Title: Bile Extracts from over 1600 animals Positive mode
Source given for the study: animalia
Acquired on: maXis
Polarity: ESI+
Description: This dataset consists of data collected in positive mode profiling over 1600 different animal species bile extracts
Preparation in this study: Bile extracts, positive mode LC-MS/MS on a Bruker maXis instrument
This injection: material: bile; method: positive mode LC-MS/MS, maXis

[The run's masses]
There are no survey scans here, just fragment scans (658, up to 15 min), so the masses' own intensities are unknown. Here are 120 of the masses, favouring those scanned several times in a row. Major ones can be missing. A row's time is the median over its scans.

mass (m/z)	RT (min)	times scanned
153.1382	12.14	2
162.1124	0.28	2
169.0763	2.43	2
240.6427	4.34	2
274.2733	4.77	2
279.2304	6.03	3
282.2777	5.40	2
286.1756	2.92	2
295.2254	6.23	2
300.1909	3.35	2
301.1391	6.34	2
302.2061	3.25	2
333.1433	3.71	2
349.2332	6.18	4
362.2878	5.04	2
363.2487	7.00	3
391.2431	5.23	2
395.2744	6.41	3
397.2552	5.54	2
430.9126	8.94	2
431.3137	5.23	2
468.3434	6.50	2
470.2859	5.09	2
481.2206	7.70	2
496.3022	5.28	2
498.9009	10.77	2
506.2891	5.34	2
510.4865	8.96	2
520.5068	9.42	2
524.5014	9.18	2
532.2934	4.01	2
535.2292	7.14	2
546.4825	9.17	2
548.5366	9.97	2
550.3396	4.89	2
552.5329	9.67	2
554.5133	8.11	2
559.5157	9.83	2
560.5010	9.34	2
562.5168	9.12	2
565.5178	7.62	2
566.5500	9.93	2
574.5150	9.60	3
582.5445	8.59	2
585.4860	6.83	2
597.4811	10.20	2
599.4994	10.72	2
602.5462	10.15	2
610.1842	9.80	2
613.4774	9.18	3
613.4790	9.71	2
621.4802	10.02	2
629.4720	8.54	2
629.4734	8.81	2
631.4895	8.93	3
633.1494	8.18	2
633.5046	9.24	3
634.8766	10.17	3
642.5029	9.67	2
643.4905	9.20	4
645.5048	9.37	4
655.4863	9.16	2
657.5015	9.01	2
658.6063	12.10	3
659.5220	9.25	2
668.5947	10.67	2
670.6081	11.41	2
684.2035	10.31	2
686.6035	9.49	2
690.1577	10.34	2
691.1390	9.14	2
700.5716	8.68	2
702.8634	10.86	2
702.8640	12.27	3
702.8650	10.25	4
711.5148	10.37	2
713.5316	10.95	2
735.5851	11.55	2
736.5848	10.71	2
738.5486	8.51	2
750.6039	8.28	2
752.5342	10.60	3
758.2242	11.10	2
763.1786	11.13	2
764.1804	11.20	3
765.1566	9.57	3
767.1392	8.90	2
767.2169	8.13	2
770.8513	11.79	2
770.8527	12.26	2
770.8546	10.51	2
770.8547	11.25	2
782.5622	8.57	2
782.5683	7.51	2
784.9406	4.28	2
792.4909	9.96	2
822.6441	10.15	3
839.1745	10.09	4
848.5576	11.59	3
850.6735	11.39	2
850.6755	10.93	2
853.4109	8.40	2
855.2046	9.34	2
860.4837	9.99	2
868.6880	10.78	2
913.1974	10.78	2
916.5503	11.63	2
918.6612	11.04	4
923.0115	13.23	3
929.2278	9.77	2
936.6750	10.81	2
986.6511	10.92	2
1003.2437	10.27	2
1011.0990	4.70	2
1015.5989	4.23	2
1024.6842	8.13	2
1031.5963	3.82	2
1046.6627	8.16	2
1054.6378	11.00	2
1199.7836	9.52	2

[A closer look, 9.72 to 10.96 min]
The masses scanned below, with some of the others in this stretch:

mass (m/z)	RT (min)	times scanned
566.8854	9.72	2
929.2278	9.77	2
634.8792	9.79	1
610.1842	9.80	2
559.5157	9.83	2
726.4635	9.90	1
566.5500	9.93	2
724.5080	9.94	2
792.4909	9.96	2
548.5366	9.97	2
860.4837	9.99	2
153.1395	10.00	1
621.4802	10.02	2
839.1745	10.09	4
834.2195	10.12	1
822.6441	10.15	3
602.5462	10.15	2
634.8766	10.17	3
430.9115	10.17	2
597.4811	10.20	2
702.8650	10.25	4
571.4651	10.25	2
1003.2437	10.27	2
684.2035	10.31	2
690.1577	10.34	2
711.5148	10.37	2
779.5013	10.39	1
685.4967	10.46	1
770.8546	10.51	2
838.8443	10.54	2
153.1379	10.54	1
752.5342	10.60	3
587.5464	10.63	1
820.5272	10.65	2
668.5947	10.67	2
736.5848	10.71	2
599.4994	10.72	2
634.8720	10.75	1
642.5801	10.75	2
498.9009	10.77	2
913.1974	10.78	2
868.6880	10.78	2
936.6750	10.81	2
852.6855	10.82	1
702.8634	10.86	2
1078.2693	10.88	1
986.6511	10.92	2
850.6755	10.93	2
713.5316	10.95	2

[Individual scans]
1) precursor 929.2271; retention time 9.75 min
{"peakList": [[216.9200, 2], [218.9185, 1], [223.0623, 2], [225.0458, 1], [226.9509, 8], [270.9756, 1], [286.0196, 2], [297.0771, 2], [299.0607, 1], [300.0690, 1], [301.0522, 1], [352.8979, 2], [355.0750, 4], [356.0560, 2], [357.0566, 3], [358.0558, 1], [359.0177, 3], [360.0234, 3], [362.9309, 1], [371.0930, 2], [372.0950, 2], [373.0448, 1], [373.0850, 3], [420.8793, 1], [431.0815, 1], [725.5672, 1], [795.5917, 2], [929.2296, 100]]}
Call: Reads as siloxane background ion. This scan alone may not settle the call.

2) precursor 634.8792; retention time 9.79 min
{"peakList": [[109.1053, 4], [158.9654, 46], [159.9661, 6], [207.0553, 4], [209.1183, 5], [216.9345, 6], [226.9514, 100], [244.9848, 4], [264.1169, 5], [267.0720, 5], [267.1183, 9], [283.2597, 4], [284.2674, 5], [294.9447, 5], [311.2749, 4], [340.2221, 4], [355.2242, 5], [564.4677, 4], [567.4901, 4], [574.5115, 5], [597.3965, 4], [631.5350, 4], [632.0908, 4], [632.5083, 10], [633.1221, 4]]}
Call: Reads as salt cluster ion.

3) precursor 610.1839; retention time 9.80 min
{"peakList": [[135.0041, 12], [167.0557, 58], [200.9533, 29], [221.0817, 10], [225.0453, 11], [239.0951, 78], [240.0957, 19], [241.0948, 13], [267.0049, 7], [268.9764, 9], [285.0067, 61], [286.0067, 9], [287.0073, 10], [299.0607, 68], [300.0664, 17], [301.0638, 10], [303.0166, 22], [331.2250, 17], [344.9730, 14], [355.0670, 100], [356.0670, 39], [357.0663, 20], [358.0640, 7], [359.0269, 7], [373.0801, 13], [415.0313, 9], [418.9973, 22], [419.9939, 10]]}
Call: Reads as siloxane background ion. This scan alone may not settle the call.

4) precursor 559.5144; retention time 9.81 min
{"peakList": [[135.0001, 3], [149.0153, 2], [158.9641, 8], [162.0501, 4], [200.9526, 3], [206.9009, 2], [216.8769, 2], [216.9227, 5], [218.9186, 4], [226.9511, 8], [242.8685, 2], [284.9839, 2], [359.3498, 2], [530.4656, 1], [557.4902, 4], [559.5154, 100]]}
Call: Reads as inorganic or metal-containing ion. This scan alone may not settle the call.

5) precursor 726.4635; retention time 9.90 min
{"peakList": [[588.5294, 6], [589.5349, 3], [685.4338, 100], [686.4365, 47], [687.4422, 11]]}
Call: Tentative composition C32H74NO12P2+. This ion alone may not settle the call.

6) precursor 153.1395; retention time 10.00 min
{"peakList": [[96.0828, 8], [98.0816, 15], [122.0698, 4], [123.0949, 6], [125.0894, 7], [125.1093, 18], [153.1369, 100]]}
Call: Ion formula C9H17N2+; adduct and structure open. This scan alone may not settle the call.

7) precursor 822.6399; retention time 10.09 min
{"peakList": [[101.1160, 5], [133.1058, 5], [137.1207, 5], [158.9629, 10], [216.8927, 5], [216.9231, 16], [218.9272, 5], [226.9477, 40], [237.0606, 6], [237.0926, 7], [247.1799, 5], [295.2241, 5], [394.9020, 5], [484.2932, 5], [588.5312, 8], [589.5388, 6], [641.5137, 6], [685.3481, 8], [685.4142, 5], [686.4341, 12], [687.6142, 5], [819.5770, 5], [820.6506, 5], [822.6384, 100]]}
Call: Tentative composition C46H89NNaO9+. This scan alone may not settle the call.

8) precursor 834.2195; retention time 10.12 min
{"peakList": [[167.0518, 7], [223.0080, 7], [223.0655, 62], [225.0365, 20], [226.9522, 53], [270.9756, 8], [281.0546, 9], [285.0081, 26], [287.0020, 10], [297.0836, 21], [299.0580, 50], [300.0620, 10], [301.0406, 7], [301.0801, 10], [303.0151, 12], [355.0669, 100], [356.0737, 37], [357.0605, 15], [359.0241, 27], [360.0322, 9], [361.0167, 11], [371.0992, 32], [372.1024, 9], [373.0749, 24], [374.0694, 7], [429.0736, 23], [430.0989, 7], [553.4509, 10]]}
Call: Reads as siloxane background ion.

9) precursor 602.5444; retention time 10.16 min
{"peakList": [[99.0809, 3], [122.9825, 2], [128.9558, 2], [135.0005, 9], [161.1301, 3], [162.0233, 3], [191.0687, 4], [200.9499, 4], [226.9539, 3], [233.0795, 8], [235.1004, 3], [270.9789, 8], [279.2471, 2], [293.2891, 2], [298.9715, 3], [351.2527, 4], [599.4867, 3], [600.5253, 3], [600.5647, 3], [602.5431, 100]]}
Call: Tentative composition C37H73NNaO3+. This ion alone may not settle the call.

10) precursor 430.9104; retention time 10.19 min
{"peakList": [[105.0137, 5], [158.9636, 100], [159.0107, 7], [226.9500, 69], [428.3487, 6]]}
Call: Reads as salt cluster ion.

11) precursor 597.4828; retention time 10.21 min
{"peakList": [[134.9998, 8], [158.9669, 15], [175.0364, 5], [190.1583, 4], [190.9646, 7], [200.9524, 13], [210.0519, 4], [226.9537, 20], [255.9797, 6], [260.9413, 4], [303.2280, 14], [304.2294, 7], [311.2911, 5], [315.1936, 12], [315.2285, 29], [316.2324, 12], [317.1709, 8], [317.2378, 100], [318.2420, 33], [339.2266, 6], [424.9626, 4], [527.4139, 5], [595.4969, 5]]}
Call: Tentative composition C37H66NaO4+. This scan alone may not settle the call. Some main peaks are unassigned, so the spectrum may be mixed.

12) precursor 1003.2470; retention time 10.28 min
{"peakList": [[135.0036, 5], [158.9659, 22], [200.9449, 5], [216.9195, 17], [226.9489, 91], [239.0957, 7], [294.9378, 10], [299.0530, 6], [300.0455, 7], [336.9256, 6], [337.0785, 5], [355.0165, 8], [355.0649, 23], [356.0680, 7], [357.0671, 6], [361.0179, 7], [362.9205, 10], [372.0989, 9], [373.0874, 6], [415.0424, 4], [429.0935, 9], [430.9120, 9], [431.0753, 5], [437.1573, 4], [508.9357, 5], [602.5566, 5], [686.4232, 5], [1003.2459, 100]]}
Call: Reads as siloxane background ion. This scan alone may not settle the call.

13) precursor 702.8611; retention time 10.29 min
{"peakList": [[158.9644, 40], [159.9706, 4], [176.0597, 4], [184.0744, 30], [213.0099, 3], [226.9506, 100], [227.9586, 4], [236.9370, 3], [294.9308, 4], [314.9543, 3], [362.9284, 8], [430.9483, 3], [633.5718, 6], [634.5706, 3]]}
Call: Reads as salt cluster ion.

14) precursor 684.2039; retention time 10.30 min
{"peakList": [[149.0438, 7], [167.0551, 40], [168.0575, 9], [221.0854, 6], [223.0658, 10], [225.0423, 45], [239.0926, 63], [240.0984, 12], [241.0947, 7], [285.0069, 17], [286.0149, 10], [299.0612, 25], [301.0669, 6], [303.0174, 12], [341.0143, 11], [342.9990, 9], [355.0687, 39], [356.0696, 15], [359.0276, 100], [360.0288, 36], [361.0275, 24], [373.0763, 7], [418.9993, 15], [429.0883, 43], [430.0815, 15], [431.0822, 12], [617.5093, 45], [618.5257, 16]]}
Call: Reads as siloxane background ion.

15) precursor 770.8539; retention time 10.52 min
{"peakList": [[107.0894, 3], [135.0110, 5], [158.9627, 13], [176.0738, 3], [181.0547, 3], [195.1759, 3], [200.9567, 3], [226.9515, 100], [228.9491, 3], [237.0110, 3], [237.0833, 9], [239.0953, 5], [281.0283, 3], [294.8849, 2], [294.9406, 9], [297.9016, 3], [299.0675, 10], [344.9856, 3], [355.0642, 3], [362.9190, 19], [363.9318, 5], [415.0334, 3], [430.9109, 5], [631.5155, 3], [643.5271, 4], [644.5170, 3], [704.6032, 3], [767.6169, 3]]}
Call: Reads as salt cluster ion.

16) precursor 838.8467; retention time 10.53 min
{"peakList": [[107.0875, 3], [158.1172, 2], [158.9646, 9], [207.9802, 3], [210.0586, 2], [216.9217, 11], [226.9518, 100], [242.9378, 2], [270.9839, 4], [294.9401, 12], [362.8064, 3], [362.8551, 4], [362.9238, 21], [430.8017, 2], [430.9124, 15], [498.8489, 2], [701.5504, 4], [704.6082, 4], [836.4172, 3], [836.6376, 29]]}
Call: Likely salt cluster ion: C12H8O20F6Na11+.

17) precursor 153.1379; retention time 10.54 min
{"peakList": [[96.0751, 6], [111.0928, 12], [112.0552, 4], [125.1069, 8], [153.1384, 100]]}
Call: Ion formula C9H17N2+; adduct and structure open. Class: Azepanes.
Peak assignments:
- m/z 111.0928 C6H11N2+ loss of C3H6
- m/z 125.1069 C7H13N2+ loss of C2H4
- m/z 153.1384 C9H17N2+ precursor

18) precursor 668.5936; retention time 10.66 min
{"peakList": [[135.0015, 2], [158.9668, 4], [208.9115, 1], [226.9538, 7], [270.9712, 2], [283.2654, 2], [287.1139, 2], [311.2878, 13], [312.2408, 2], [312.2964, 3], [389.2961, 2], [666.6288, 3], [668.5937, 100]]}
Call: Tentative composition C42H79NNaO3+. This ion alone may not settle the call.

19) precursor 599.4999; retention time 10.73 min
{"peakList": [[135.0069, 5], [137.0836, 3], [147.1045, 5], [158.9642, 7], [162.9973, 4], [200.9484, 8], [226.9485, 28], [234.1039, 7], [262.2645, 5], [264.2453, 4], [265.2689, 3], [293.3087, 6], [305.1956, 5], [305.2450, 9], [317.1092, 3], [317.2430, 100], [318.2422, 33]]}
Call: C37H68NaO4+; most likely C37H68O4 as [M+Na]+. No structure assigned.
Structure candidates for C37H68O4 [M+Na]+, most likely first:
- 8-[(Z)-octadec-9-enoyl]oxynonadec-9-enoic acid, CCCCCCCCC=CCCCCCCCC(=O)OC(C=CCCCCCCCCC)CCCCCCC(=O)O: 0.19
- methyl (Z,12R)-12-[(Z)-octadec-9-enoyl]oxyoctadec-9-enoate, CCCCCCCCC=CCCCCCCCC(=O)OC(CC=CCCCCCCCC(=O)OC)CCCCCC: 0.09
- 9-[(9Z,12Z)-nonadeca-9,12-dienoyl]oxyoctadecanoic acid, CCCCCCC=CCC=CCCCCCCCC(=O)OC(CCCCCCCCC)CCCCCCCC(=O)O: 0.05
- something else: 0.67
Peak assignments:
- m/z 317.2430 C19H34NaO2+

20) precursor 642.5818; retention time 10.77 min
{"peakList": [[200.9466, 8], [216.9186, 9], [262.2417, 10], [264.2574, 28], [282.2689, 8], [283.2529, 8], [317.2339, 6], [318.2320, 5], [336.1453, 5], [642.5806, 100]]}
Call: Tentative composition C42H76NO3+. This scan alone may not settle the call.

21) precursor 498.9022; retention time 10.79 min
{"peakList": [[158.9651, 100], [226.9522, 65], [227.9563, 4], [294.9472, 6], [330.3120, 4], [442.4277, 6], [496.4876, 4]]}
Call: Reads as salt cluster ion.

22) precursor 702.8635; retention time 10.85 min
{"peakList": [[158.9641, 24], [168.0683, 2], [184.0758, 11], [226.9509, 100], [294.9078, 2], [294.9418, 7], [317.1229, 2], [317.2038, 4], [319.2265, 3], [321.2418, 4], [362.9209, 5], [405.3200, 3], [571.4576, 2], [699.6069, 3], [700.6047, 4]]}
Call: Reads as salt cluster ion. This scan alone may not settle the call.

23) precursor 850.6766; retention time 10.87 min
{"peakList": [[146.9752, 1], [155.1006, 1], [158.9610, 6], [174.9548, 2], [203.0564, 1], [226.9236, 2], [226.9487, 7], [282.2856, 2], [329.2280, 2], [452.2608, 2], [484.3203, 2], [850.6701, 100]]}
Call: Tentative composition C50H93NO7P+. This scan alone may not settle the call.

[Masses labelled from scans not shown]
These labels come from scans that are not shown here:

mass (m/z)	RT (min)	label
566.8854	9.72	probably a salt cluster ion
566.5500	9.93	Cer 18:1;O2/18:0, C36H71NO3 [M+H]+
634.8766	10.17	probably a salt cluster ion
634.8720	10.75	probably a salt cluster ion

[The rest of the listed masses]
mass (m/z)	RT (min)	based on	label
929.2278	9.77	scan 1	probably a siloxane background ion
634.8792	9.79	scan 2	probably a salt cluster ion
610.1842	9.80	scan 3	probably a siloxane background ion
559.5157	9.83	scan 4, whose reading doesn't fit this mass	not assigned
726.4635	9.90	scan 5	tentatively C32H74NO12P2+
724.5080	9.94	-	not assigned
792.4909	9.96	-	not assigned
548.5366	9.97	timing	probably [M+H-H2O]+ of the molecule that gives 566.5500 (Cer 18:1;O2/18:0)
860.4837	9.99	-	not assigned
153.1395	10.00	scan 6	probably C9H17N2+
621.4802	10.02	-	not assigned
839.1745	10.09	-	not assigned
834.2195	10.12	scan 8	probably a siloxane background ion
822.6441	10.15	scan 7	tentatively C46H89NNaO9+
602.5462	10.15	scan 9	tentatively C37H73NNaO3+
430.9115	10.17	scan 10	probably a salt cluster ion
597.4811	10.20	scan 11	tentatively C37H66NaO4+ (the spectrum may be mixed)
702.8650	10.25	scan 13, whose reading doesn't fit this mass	not assigned
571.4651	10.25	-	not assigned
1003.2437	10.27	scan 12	probably a siloxane background ion
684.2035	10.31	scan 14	probably a siloxane background ion
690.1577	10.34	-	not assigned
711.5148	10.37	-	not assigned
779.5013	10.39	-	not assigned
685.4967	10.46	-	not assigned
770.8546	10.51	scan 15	probably a salt cluster ion
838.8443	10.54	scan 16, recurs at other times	probably a salt cluster ion (perhaps background, or a peak's tail)
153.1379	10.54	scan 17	C9H17N2+
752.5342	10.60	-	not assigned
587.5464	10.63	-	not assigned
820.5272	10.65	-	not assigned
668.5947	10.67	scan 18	tentatively C42H79NNaO3+
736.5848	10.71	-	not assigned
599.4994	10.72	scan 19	probably C37H68O4 [M+Na]+
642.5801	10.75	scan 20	tentatively C42H76NO3+
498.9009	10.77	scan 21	probably a salt cluster ion
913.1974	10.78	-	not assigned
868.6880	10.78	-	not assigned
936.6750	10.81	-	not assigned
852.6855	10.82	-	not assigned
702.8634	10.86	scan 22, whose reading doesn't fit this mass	not assigned
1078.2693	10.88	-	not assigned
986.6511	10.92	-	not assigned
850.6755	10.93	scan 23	tentatively C50H93NO7P+
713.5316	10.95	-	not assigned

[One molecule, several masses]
- At 9.93 min, 2 masses probably come from one molecule, Cer 18:1;O2/18:0 (C36H71NO3): 566.5500 [M+H]+ and 548.5366 [M+H-H2O]+.